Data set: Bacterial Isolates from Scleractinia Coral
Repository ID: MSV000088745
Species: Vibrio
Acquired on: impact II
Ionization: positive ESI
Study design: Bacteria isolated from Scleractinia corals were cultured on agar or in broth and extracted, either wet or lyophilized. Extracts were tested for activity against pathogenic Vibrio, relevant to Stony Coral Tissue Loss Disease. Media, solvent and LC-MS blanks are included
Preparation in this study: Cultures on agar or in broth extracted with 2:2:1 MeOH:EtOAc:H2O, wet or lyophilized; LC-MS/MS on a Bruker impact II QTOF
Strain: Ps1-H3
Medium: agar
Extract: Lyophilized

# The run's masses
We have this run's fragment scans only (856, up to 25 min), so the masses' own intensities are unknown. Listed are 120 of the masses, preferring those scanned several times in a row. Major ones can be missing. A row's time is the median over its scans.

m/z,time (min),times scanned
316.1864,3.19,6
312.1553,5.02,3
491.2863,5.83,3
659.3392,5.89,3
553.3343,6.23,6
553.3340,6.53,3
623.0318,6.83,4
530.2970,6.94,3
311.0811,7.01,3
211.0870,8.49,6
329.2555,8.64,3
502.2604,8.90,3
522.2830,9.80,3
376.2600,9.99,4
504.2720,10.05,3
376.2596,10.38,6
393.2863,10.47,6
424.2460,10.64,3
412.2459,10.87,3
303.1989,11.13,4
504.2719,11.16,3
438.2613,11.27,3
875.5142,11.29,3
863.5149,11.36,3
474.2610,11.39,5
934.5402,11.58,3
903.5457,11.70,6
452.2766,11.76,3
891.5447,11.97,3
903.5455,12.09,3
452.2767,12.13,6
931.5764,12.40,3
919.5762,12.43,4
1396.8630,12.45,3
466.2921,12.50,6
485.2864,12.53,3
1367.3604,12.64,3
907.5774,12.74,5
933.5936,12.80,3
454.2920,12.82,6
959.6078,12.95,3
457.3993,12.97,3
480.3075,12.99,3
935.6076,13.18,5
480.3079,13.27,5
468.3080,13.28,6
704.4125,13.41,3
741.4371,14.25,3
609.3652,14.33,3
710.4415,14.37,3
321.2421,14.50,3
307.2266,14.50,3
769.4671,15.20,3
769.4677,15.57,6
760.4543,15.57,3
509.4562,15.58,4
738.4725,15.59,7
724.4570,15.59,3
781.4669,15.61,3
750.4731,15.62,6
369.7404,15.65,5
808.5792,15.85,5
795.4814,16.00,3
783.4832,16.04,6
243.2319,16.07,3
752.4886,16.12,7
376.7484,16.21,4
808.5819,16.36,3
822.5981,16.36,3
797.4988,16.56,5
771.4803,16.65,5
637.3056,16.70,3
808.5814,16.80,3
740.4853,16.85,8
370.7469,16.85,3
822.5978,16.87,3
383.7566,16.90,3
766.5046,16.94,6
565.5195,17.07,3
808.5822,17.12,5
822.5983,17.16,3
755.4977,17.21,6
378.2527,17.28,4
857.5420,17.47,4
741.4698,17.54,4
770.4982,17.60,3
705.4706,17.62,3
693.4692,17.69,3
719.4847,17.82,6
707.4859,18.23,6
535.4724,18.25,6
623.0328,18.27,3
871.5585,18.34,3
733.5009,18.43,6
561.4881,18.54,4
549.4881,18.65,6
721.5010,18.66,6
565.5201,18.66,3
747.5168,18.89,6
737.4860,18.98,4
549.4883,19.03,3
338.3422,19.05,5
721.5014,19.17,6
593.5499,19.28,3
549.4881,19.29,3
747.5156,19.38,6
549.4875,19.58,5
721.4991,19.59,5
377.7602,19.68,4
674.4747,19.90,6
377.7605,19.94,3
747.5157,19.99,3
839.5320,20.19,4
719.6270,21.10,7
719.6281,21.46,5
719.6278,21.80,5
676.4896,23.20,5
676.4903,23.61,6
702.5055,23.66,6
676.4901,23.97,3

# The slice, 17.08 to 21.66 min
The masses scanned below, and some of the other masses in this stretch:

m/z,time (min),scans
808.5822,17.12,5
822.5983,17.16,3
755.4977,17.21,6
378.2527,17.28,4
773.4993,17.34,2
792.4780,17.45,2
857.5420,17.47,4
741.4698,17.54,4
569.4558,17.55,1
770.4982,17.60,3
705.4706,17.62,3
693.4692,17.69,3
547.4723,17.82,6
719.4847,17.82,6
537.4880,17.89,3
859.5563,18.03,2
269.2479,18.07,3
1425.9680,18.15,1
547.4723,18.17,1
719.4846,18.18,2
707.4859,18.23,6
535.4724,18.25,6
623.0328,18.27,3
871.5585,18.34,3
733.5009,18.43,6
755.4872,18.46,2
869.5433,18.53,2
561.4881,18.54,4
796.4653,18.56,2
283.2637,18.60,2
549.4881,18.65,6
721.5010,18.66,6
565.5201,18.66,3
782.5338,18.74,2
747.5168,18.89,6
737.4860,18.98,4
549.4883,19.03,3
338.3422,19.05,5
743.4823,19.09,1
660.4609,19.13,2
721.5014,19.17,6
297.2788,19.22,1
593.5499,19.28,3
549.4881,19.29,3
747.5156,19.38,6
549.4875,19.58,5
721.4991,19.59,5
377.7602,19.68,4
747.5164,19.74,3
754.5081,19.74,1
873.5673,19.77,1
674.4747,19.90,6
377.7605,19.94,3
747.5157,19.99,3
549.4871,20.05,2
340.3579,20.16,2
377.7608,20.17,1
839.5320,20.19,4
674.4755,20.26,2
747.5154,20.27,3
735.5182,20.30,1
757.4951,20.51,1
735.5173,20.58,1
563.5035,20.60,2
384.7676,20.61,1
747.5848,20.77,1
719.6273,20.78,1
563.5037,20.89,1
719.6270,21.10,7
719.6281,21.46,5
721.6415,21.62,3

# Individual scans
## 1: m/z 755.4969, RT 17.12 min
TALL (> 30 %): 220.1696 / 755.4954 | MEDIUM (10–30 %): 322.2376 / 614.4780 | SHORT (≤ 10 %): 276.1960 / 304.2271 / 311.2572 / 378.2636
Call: Precursor loses C2H8NO4P to 614.4780. Formula candidates: C40H72N2O9P+, score 0.12. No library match.

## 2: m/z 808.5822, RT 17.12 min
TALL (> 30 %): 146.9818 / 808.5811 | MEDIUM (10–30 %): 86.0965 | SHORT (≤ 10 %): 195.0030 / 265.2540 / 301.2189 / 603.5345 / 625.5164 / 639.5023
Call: Likely formula C44H84NO8P ([M+Na]+, ion C44H84NNaO8P+). Likely class: Glycerophospholipids.
Annotated peaks:
- 86.0965 C5H12N+
- 146.9818 C2H5NaO4P+
- 195.0030 C3H9NaO6P+
- 808.5811 C44H84NNaO8P+ precursor

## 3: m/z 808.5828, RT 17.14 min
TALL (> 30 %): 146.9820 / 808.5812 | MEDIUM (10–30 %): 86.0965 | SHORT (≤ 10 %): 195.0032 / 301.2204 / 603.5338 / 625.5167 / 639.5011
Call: Likely formula C44H84NO8P ([M+Na]+, ion C44H84NNaO8P+).
Annotated peaks:
- 86.0965 C5H12N+
- 146.9820 C2H5NaO4P+
- 195.0032 C3H9NaO6P+
- 639.5011 C41H67O5+
- 808.5812 C44H84NNaO8P+ precursor

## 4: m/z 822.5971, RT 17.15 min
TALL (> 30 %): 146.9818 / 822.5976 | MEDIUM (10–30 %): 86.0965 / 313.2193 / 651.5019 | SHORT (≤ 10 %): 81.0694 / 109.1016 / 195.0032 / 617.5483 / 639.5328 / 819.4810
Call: Low-mass fragments fit 86.0965 C5H12N+. Formula: undetermined. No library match. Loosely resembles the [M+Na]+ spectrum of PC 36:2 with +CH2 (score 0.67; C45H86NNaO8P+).

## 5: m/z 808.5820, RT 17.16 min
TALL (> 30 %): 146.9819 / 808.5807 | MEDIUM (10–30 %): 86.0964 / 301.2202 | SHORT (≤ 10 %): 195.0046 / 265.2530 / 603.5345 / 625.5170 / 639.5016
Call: Likely formula C44H84NO8P ([M+Na]+, ion C44H84NNaO8P+). Likely class: Glycerophospholipids. A better scan would help confirm this.
Annotated peaks:
- 86.0964 C5H12N+
- 146.9819 C2H5NaO4P+
- 265.2530 C18H33O+
- 639.5016 C41H67O5+
- 808.5807 C44H84NNaO8P+ precursor

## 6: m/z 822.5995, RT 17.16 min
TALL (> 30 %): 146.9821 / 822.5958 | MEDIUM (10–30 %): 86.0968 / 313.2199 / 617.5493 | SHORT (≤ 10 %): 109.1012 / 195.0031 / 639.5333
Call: Low-mass fragments fit 86.0968 C5H12N+. Formula: undetermined. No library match. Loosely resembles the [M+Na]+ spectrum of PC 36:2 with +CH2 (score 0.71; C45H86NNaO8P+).

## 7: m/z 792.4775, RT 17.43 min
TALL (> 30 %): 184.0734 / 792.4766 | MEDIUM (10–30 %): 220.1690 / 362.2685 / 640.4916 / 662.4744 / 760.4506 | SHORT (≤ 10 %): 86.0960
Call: Precursor loses CH4O to 760.4506. Low-mass fragments fit 86.0960 C5H12N+. Formula: undetermined. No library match.

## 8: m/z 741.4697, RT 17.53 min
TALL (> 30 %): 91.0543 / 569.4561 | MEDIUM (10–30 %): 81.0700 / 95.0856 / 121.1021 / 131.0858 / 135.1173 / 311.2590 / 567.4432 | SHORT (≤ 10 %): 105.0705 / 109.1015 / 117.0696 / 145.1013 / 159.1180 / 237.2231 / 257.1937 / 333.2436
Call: Likely formula C40H69O10P ([M+H]+, ion C40H70O10P+). Likely class: Glycerophospholipids.
Annotated peaks:
- 81.0700 C6H9+
- 91.0543 C7H7+
- 95.0856 C7H11+
- 105.0705 C8H9+
- 109.1015 C8H13+
- 117.0696 C9H9+
- 121.1021 C9H13+
- 131.0858 C10H11+
- 135.1173 C10H15+
- 145.1013 C11H13+
- 311.2590 C19H35O3+
- 333.2436 C21H33O3+
- 567.4432 C37H59O4+

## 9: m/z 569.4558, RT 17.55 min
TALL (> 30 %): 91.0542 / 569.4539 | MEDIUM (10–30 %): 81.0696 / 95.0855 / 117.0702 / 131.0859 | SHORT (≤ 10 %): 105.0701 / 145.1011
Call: Level 4: C37H61O4+.
Annotated peaks:
- 81.0696 C6H9+
- 91.0542 C7H7+
- 95.0855 C7H11+
- 105.0701 C8H9+
- 117.0702 C9H9+
- 131.0859 C10H11+
- 145.1011 C11H13+
- 569.4539 C37H61O4+ precursor

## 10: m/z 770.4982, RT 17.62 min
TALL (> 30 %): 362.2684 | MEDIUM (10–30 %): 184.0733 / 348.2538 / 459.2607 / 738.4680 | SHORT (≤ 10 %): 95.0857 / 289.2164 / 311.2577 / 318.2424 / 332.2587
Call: Best ion formula, uncertain: C39H74NNaO10P+. This ion alone may not settle the call.
Annotated peaks:
- 289.2164 C19H29O2+
- 311.2577 C19H35O3+
- 348.2538 C21H34NO3+
- 738.4680 C38H70NNaO9P+ (CH4O lost)

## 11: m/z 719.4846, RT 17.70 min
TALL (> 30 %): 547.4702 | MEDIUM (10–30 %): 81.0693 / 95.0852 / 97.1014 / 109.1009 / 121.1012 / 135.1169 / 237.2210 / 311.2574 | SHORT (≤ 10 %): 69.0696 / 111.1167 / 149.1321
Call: Best ion formula, uncertain: C38H72O10P+.
Annotated peaks:
- 69.0696 C5H9+
- 81.0693 C6H9+
- 95.0852 C7H11+
- 97.1014 C7H13+
- 109.1009 C8H13+
- 111.1167 C8H15+
- 121.1012 C9H13+
- 135.1169 C10H15+
- 149.1321 C11H17+
- 237.2210 C16H29O+
- 311.2574 C19H35O3+
- 547.4702 C35H63O4+

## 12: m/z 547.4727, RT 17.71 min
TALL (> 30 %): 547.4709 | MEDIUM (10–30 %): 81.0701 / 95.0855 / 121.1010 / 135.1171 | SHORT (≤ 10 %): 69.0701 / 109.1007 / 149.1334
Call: The ion is C35H63O4+. Likely class: Glycerolipids. A better scan would help confirm this.
Annotated peaks:
- 69.0701 C5H9+
- 81.0701 C6H9+
- 95.0855 C7H11+
- 109.1007 C8H13+
- 121.1010 C9H13+
- 135.1171 C10H15+
- 149.1334 C11H17+
- 547.4709 C35H63O4+ precursor

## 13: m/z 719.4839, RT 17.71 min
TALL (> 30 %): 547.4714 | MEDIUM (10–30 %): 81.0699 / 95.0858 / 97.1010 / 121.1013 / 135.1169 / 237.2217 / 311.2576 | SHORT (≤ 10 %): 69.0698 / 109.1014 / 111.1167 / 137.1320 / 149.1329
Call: Best ion formula, uncertain: C38H72O10P+.
Annotated peaks:
- 69.0698 C5H9+
- 81.0699 C6H9+
- 95.0858 C7H11+
- 97.1010 C7H13+
- 109.1014 C8H13+
- 111.1167 C8H15+
- 121.1013 C9H13+
- 135.1169 C10H15+
- 137.1320 C10H17+
- 149.1329 C11H17+
- 237.2217 C16H29O+
- 311.2576 C19H35O3+
- 547.4714 C35H63O4+

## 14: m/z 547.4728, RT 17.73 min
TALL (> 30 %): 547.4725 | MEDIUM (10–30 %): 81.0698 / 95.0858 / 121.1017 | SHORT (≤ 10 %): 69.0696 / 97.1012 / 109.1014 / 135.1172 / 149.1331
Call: Likely formula C35H64O5 ([M+H-H2O]+, ion C35H63O4+). Likely class: Glycerolipids. A better scan would help confirm this.
Annotated peaks:
- 69.0696 C5H9+
- 81.0698 C6H9+
- 95.0858 C7H11+
- 97.1012 C7H13+
- 109.1014 C8H13+
- 121.1017 C9H13+
- 135.1172 C10H15+
- 149.1331 C11H17+
- 547.4725 C35H63O4+ precursor

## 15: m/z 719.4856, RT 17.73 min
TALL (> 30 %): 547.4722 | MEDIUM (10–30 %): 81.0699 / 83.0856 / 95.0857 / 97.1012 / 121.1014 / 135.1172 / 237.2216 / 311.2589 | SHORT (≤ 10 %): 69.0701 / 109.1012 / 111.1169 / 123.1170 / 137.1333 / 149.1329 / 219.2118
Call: Best ion formula, uncertain: C38H72O10P+.
Annotated peaks:
- 69.0701 C5H9+
- 81.0699 C6H9+
- 83.0856 C6H11+
- 95.0857 C7H11+
- 97.1012 C7H13+
- 109.1012 C8H13+
- 111.1169 C8H15+
- 121.1014 C9H13+
- 123.1170 C9H15+
- 135.1172 C10H15+
- 137.1333 C10H17+
- 149.1329 C11H17+
- 219.2118 C16H27+
- 237.2216 C16H29O+
- 311.2589 C19H35O3+
- 547.4722 C35H63O4+

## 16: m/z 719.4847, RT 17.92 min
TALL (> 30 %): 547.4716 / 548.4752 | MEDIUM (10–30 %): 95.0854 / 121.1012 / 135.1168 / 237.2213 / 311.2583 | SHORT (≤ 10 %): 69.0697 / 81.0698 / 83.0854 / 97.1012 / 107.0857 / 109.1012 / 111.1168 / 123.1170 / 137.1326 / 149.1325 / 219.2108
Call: Best ion formula, uncertain: C38H72O10P+.
Annotated peaks:
- 81.0698 C6H9+
- 83.0854 C6H11+
- 95.0854 C7H11+
- 97.1012 C7H13+
- 109.1012 C8H13+
- 111.1168 C8H15+
- 121.1012 C9H13+
- 123.1170 C9H15+
- 135.1168 C10H15+
- 137.1326 C10H17+
- 149.1325 C11H17+
- 219.2108 C16H27+
- 237.2213 C16H29O+
- 311.2583 C19H35O3+
- 547.4716 C35H63O4+

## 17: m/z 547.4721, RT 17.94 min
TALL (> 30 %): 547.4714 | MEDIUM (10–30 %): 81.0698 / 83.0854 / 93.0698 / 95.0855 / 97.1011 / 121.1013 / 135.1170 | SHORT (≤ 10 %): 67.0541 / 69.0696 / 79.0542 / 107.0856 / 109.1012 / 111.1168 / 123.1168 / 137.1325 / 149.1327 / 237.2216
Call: The ion is C35H63O4+. Likely class: Glycerolipids.
Annotated peaks:
- 67.0541 C5H7+
- 69.0696 C5H9+
- 79.0542 C6H7+
- 81.0698 C6H9+
- 83.0854 C6H11+
- 93.0698 C7H9+
- 95.0855 C7H11+
- 97.1011 C7H13+
- 107.0856 C8H11+
- 109.1012 C8H13+
- 111.1168 C8H15+
- 121.1013 C9H13+
- 123.1168 C9H15+
- 135.1170 C10H15+
- 137.1325 C10H17+
- 149.1327 C11H17+
- 237.2216 C16H29O+
- 547.4714 C35H63O4+ precursor

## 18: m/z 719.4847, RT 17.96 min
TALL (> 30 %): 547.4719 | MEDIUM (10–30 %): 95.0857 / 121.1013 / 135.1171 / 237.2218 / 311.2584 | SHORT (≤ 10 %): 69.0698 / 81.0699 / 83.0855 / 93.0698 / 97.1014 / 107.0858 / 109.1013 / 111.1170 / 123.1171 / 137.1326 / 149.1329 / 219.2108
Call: Best ion formula, uncertain: C38H72O10P+.
Annotated peaks:
- 81.0699 C6H9+
- 83.0855 C6H11+
- 93.0698 C7H9+
- 95.0857 C7H11+
- 97.1014 C7H13+
- 107.0858 C8H11+
- 109.1013 C8H13+
- 111.1170 C8H15+
- 121.1013 C9H13+
- 123.1171 C9H15+
- 135.1171 C10H15+
- 137.1326 C10H17+
- 149.1329 C11H17+
- 219.2108 C16H27+
- 237.2218 C16H29O+
- 311.2584 C19H35O3+
- 547.4719 C35H63O4+

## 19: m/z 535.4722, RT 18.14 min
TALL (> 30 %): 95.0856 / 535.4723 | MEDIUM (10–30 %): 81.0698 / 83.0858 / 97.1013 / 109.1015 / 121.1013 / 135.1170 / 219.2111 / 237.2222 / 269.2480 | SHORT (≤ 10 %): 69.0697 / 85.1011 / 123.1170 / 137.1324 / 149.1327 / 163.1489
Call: The ion is C34H63O4+. Likely class: Glycerolipids.
Annotated peaks:
- 69.0697 C5H9+
- 81.0698 C6H9+
- 83.0858 C6H11+
- 85.1011 C6H13+
- 95.0856 C7H11+
- 97.1013 C7H13+
- 109.1015 C8H13+
- 121.1013 C9H13+
- 123.1170 C9H15+
- 135.1170 C10H15+
- 137.1324 C10H17+
- 149.1327 C11H17+
- 163.1489 C12H19+
- 219.2111 C16H27+
- 237.2222 C16H29O+
- 269.2480 C17H33O2+
- 535.4723 C34H63O4+ precursor

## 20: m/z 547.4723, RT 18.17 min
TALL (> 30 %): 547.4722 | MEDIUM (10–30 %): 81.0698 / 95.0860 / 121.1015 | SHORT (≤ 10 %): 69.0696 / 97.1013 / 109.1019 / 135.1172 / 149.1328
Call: The ion is C35H63O4+. Likely class: Glycerolipids. A better scan would help confirm this.
Annotated peaks:
- 69.0696 C5H9+
- 81.0698 C6H9+
- 95.0860 C7H11+
- 97.1013 C7H13+
- 109.1019 C8H13+
- 121.1015 C9H13+
- 135.1172 C10H15+
- 149.1328 C11H17+
- 547.4722 C35H63O4+ precursor

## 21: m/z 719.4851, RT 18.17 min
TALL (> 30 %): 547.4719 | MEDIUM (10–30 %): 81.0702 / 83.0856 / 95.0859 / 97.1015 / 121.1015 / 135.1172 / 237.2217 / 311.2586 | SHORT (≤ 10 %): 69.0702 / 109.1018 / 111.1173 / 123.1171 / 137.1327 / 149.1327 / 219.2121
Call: Best ion formula, uncertain: C38H72O10P+.
Annotated peaks:
- 69.0702 C5H9+
- 81.0702 C6H9+
- 83.0856 C6H11+
- 95.0859 C7H11+
- 97.1015 C7H13+
- 109.1018 C8H13+
- 111.1173 C8H15+
- 121.1015 C9H13+
- 123.1171 C9H15+
- 135.1172 C10H15+
- 137.1327 C10H17+
- 149.1327 C11H17+
- 237.2217 C16H29O+
- 311.2586 C19H35O3+
- 547.4719 C35H63O4+

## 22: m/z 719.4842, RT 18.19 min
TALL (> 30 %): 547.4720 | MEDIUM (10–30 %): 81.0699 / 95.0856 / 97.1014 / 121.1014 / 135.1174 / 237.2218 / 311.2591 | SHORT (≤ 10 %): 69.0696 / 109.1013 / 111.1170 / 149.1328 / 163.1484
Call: Best ion formula, uncertain: C38H72O10P+.
Annotated peaks:
- 69.0696 C5H9+
- 81.0699 C6H9+
- 95.0856 C7H11+
- 97.1014 C7H13+
- 109.1013 C8H13+
- 111.1170 C8H15+
- 121.1014 C9H13+
- 135.1174 C10H15+
- 149.1328 C11H17+
- 237.2218 C16H29O+
- 311.2591 C19H35O3+
- 547.4720 C35H63O4+

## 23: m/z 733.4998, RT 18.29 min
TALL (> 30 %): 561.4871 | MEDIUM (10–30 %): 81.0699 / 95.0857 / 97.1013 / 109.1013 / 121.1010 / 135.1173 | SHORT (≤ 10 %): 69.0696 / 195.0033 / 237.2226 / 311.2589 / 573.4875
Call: Best ion formula, uncertain: C39H74O10P+.
Annotated peaks:
- 69.0696 C5H9+
- 81.0699 C6H9+
- 95.0857 C7H11+
- 97.1013 C7H13+
- 109.1013 C8H13+
- 121.1010 C9H13+
- 135.1173 C10H15+
- 311.2589 C19H35O3+
- 561.4871 C36H65O4+
- 573.4875 C37H65O4+

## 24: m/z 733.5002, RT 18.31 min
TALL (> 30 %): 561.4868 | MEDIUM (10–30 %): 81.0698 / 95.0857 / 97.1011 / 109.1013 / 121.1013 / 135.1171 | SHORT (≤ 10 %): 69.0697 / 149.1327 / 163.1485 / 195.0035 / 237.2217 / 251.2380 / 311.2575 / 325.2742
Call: Best ion formula, uncertain: C39H74O10P+.
Annotated peaks:
- 69.0697 C5H9+
- 81.0698 C6H9+
- 95.0857 C7H11+
- 97.1011 C7H13+
- 109.1013 C8H13+
- 121.1013 C9H13+
- 135.1171 C10H15+
- 149.1327 C11H17+
- 237.2217 C16H29O+
- 251.2380 C17H31O+
- 311.2575 C19H35O3+
- 325.2742 C20H37O3+
- 561.4868 C36H65O4+

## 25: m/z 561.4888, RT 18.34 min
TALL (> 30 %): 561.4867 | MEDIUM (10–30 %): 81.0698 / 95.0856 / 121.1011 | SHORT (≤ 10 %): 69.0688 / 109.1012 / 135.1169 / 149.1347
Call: Best ion formula, uncertain: C36H65O4+.
Annotated peaks:
- 81.0698 C6H9+
- 95.0856 C7H11+
- 109.1012 C8H13+
- 121.1011 C9H13+
- 135.1169 C10H15+
- 561.4867 C36H65O4+ precursor

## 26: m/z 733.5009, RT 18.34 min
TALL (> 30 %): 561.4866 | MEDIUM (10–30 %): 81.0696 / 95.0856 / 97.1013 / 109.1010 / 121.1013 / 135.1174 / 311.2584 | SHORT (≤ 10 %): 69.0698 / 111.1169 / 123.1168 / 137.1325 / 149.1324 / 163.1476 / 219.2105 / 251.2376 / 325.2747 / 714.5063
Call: Best ion formula, uncertain: C39H74O10P+.
Annotated peaks:
- 69.0698 C5H9+
- 81.0696 C6H9+
- 95.0856 C7H11+
- 97.1013 C7H13+
- 109.1010 C8H13+
- 111.1169 C8H15+
- 121.1013 C9H13+
- 123.1168 C9H15+
- 135.1174 C10H15+
- 137.1325 C10H17+
- 149.1324 C11H17+
- 219.2105 C16H27+
- 251.2376 C17H31O+
- 311.2584 C19H35O3+
- 325.2747 C20H37O3+
- 561.4866 C36H65O4+

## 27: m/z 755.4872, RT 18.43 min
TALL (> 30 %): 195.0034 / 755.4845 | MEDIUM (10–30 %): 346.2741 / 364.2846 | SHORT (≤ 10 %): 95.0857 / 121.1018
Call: The ion is C41H72O10P+. A better scan would help confirm this.

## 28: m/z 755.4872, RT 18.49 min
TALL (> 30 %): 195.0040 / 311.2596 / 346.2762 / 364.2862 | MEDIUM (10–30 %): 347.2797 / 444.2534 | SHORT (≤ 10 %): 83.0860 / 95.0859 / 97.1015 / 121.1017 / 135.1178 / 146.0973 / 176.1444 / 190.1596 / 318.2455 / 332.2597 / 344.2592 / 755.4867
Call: Best ion formula, uncertain: C41H72O10P+. A better scan would help confirm this.

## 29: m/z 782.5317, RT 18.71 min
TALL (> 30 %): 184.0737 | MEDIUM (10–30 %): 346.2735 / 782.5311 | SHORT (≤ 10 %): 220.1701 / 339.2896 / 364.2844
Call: Best ion formula, uncertain: C43H77NO9P+.
Annotated peaks:
- 184.0737 C5H15NO4P+
- 220.1701 C14H22NO+
- 339.2896 C21H39O3+
- 346.2735 C22H36NO2+
- 364.2844 C22H38NO3+
- 782.5311 C43H77NO9P+ precursor

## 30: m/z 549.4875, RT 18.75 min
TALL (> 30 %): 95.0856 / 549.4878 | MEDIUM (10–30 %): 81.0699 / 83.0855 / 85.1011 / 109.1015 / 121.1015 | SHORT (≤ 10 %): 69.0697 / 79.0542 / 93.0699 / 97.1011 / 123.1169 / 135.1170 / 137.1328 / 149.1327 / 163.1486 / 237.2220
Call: The ion is C35H65O4+. Likely class: Glycerolipids.
Annotated peaks:
- 69.0697 C5H9+
- 79.0542 C6H7+
- 81.0699 C6H9+
- 83.0855 C6H11+
- 85.1011 C6H13+
- 93.0699 C7H9+
- 95.0856 C7H11+
- 97.1011 C7H13+
- 109.1015 C8H13+
- 121.1015 C9H13+
- 123.1169 C9H15+
- 135.1170 C10H15+
- 137.1328 C10H17+
- 149.1327 C11H17+
- 237.2220 C16H29O+
- 549.4878 C35H65O4+ precursor

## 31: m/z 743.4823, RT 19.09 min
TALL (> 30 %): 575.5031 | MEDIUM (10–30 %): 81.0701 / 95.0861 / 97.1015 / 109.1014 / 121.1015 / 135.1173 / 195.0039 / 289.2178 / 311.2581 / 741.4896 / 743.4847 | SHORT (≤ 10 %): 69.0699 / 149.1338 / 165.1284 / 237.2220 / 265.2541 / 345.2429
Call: Likely formula C38H73O10P ([M+Na]+, ion C38H73NaO10P+). Likely class: Glycerophospholipids.
Annotated peaks:
- 81.0701 C6H9+
- 95.0861 C7H11+
- 97.1015 C7H13+
- 109.1014 C8H13+
- 121.1015 C9H13+
- 135.1173 C10H15+
- 195.0039 C3H9NaO6P+
- 237.2220 C16H29O+
- 311.2581 C19H35O3+
- 345.2429 C22H33O3+
- 743.4847 C38H73NaO10P+ precursor

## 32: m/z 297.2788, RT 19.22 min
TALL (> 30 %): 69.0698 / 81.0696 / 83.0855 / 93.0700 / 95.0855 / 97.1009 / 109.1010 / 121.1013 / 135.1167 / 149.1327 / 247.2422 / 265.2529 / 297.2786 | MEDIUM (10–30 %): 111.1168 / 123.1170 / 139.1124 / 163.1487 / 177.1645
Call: The ion is C19H37O2+. Likely class: Fatty Acyls.
Annotated peaks:
- 69.0698 C5H9+
- 81.0696 C6H9+
- 83.0855 C6H11+
- 93.0700 C7H9+
- 95.0855 C7H11+
- 97.1009 C7H13+
- 109.1010 C8H13+
- 111.1168 C8H15+
- 121.1013 C9H13+
- 123.1170 C9H15+
- 135.1167 C10H15+
- 139.1124 C9H15O+
- 149.1327 C11H17+
- 163.1487 C12H19+
- 247.2422 C18H31+
- 265.2529 C18H33O+ (CH4O lost)
- 297.2786 C19H37O2+ precursor

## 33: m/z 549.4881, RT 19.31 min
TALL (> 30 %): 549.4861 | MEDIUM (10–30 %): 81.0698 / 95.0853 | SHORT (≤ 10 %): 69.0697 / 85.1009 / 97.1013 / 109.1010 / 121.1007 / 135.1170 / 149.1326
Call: Best ion formula, uncertain: C35H65O4+.
Annotated peaks:
- 69.0697 C5H9+
- 81.0698 C6H9+
- 85.1009 C6H13+
- 95.0853 C7H11+
- 97.1013 C7H13+
- 109.1010 C8H13+
- 121.1007 C9H13+
- 135.1170 C10H15+
- 149.1326 C11H17+
- 549.4861 C35H65O4+ precursor

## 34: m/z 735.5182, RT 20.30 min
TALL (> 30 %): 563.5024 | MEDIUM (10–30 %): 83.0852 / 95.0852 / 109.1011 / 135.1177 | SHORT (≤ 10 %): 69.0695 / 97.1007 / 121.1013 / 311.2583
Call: Best ion formula, uncertain: C39H76O10P+. Likely class: Glycerophospholipids.
Annotated peaks:
- 83.0852 C6H11+
- 95.0852 C7H11+
- 97.1007 C7H13+
- 109.1011 C8H13+
- 121.1013 C9H13+
- 135.1177 C10H15+
- 311.2583 C19H35O3+
- 563.5024 C36H67O4+

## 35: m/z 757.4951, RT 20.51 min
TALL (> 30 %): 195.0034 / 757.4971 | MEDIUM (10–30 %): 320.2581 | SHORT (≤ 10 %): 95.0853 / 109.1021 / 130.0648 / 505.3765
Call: Likely formula C39H75O10P ([M+Na]+, ion C39H75NaO10P+).
Annotated peaks:
- 95.0853 C7H11+
- 109.1021 C8H13+
- 195.0034 C3H9NaO6P+
- 505.3765 C29H55NaO3P+
- 757.4971 C39H75NaO10P+ precursor

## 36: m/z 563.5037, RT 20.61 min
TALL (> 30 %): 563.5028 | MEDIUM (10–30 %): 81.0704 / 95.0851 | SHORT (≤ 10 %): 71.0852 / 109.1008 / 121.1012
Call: The ion is C36H67O4+.
Annotated peaks:
- 71.0852 C5H11+
- 81.0704 C6H9+
- 95.0851 C7H11+
- 109.1008 C8H13+
- 121.1012 C9H13+
- 563.5028 C36H67O4+ precursor

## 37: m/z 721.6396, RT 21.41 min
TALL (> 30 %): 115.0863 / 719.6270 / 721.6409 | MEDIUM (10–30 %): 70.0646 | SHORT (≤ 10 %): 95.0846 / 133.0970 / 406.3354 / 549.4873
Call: Likely formula C44H84N2O5 ([M+H]+, ion C44H85N2O5+). Likely class: Carboxylic acids and derivatives.
Possible structures for C44H84N2O5 [M+H]+ (probability):
- 0.24 CCCCCCCCCC=CCCCCCCCC(=O)OC(CCCCCCCCCCC)CCCCCCCC(=O)NC(CCCN)C(=O)O
- 0.10 CCCCCCCCCCC=CCCCC(CCCCCCCC(=O)NC(CCCN)C(=O)O)OC(=O)CCCCCCCCCCCCCC
- 0.09 CCCCCCCCC=CCCCC(CCCCCCCC(=O)NC(CCCN)C(=O)O)OC(=O)CCCCCCCCCCCCCCCC
- 0.07 CCCCCCCCCCC=CCCCCCC(CCCCCCCC(=O)NC(CCCN)C(=O)O)OC(=O)CCCCCCCCCCCC
- 0.07 CCCCCCCCCC=CCCCCCCCCCC(=O)OC(CCCCCCCCC)CCCCCCCC(=O)NC(CCCN)C(=O)O
- 0.43 not listed
Annotated peaks:
- 70.0646 C4H8N+
- 95.0846 C7H11+
- 115.0863 C5H11N2O+
- 133.0970 C5H13N2O2+
- 549.4873 C35H65O4+
- 721.6409 C44H85N2O5+ precursor

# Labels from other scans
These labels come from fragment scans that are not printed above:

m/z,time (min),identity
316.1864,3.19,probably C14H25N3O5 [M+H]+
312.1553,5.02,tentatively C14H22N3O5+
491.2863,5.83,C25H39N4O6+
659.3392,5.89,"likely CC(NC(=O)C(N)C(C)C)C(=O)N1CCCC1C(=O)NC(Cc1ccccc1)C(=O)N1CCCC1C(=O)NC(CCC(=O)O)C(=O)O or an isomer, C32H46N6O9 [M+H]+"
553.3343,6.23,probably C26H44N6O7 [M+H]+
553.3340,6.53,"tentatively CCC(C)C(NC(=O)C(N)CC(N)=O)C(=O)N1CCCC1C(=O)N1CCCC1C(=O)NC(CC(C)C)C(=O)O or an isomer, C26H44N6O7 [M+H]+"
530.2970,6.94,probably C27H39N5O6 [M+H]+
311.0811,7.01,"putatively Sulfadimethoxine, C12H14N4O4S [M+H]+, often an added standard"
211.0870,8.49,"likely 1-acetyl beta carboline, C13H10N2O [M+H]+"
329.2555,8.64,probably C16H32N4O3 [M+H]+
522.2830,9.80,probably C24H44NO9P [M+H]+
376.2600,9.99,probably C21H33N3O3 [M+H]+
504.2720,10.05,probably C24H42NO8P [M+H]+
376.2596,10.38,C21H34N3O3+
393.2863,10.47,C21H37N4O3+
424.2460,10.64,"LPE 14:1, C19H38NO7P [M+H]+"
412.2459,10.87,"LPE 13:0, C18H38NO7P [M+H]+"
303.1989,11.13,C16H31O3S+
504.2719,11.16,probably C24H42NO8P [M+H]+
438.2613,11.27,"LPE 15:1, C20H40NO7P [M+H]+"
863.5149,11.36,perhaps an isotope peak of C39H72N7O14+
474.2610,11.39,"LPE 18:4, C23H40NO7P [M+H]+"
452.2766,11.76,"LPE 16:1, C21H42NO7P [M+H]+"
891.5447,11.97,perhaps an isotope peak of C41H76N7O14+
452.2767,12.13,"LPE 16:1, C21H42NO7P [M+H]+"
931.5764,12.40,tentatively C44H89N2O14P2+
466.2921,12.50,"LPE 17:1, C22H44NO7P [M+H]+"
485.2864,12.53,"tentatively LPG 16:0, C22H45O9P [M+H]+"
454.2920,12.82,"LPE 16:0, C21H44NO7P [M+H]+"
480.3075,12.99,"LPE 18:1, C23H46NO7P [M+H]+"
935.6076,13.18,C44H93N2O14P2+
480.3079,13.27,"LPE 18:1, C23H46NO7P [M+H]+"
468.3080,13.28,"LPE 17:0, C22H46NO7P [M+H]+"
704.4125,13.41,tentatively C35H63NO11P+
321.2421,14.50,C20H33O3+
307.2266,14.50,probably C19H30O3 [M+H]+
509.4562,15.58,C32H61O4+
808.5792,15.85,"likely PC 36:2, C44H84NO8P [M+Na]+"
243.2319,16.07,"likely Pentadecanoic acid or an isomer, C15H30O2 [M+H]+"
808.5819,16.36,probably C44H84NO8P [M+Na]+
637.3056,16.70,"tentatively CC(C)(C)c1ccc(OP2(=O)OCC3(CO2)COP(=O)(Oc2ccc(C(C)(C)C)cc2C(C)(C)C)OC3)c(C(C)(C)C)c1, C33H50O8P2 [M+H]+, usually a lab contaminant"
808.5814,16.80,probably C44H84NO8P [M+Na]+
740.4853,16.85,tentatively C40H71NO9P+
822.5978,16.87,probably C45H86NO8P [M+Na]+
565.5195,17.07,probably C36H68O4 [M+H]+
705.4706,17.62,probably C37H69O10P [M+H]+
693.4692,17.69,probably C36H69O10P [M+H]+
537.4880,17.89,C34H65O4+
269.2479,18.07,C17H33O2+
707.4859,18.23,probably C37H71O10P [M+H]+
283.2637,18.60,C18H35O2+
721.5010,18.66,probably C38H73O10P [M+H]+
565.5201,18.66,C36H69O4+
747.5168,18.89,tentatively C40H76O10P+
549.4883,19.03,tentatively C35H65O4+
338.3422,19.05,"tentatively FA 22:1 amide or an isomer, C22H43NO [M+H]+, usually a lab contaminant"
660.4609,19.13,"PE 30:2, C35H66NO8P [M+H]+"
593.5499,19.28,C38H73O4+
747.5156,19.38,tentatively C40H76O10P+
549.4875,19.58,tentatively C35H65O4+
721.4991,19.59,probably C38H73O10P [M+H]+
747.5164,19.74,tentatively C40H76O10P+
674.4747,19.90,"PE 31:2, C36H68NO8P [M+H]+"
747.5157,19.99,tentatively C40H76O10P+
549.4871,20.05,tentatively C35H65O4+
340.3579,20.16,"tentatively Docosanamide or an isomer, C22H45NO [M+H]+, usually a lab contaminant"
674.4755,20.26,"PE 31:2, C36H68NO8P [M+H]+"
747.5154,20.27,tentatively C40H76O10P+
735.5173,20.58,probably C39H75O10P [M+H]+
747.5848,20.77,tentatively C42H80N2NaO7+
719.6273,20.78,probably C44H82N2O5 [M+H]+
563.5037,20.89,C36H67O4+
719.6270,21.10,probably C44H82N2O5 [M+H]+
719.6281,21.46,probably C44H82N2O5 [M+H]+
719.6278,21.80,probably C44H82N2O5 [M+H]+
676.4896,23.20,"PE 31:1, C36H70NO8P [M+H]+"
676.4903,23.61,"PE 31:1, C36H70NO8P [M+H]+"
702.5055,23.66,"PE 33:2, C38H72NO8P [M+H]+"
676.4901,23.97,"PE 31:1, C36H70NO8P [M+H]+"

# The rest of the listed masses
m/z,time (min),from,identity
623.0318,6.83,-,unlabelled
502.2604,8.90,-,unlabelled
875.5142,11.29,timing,probably [2M+H]+ of the molecule that gives 438.2613 (LPE 15:1)
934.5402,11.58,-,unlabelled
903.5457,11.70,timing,probably [2M+H]+ of the molecule that gives 452.2766 (LPE 16:1)
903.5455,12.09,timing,probably [2M+H]+ of the molecule that gives 452.2767 (LPE 16:1)
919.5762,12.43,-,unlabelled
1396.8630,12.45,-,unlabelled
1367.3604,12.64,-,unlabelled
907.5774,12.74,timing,probably [2M+H]+ of the molecule that gives 454.2920 (LPE 16:0)
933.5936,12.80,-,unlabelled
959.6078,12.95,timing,probably [2M+H]+ of the molecule that gives 480.3075 (LPE 18:1)
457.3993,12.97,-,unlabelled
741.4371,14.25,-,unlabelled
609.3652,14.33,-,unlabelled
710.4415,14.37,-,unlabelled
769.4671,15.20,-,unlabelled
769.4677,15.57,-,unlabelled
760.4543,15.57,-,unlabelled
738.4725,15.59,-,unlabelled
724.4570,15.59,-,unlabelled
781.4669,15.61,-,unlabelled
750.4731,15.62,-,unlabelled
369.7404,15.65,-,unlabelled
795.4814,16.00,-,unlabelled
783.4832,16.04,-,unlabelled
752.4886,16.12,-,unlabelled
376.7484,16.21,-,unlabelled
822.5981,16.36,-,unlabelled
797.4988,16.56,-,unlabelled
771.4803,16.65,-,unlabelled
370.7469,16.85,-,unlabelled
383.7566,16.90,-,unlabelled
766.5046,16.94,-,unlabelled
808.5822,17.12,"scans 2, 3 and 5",probably C44H84NO8P [M+Na]+
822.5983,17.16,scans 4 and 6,unlabelled
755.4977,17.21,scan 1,unlabelled
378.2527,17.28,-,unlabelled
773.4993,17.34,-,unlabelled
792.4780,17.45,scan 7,unlabelled
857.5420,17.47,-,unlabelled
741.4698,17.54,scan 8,probably C40H69O10P [M+H]+
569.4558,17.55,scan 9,C37H61O4+
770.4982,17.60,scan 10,tentatively C39H74NNaO10P+
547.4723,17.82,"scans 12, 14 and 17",probably C35H64O5 [M+H-H2O]+
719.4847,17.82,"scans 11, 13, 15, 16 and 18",tentatively C38H72O10P+
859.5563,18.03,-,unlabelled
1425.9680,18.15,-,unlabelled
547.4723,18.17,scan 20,probably C35H63O4+
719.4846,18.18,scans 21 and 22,tentatively C38H72O10P+
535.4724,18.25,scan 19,C34H63O4+
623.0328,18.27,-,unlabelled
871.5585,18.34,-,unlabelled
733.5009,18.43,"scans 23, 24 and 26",tentatively C39H74O10P+
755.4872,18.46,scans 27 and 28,probably C41H72O10P+
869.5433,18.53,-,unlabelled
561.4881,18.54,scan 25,tentatively C36H65O4+
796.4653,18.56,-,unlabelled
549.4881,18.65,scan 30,C35H65O4+
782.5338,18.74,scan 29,tentatively C43H77NO9P+
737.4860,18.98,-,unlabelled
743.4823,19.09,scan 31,probably C38H73O10P [M+Na]+
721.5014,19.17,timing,probably [M+H]+ of the molecule that gives 743.4823 (C38H73O10P)
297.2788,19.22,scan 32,C19H37O2+
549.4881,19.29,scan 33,tentatively C35H65O4+
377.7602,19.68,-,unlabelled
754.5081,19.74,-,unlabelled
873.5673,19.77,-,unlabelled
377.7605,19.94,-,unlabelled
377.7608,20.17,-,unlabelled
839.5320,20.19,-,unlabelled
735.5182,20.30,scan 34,tentatively C39H76O10P+
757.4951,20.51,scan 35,probably C39H75O10P [M+Na]+
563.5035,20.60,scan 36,C36H67O4+
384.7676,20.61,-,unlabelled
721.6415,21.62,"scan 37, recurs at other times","probably C44H84N2O5 [M+H]+ (perhaps background, or a peak's tail)"

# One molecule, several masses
- At 11.27 min, 2 masses probably come from one molecule, LPE 15:1 (C20H40NO7P): 438.2613 [M+H]+ and 875.5142 [2M+H]+.
- At 11.76 min, 2 masses probably come from one molecule, LPE 16:1 (C21H42NO7P): 452.2766 [M+H]+ and 903.5457 [2M+H]+.
- At 12.13 min, 2 masses probably come from one molecule, LPE 16:1 (C21H42NO7P): 452.2767 [M+H]+ and 903.5455 [2M+H]+.
- At 12.82 min, 2 masses probably come from one molecule, LPE 16:0 (C21H44NO7P): 454.2920 [M+H]+ and 907.5774 [2M+H]+.
- At 12.99 min, 2 masses probably come from one molecule, LPE 18:1 (C23H46NO7P): 480.3075 [M+H]+ and 959.6078 [2M+H]+.
- At 19.09 min, 2 masses probably come from one molecule, C38H73O10P: 743.4823 [M+Na]+ and 721.5014 [M+H]+.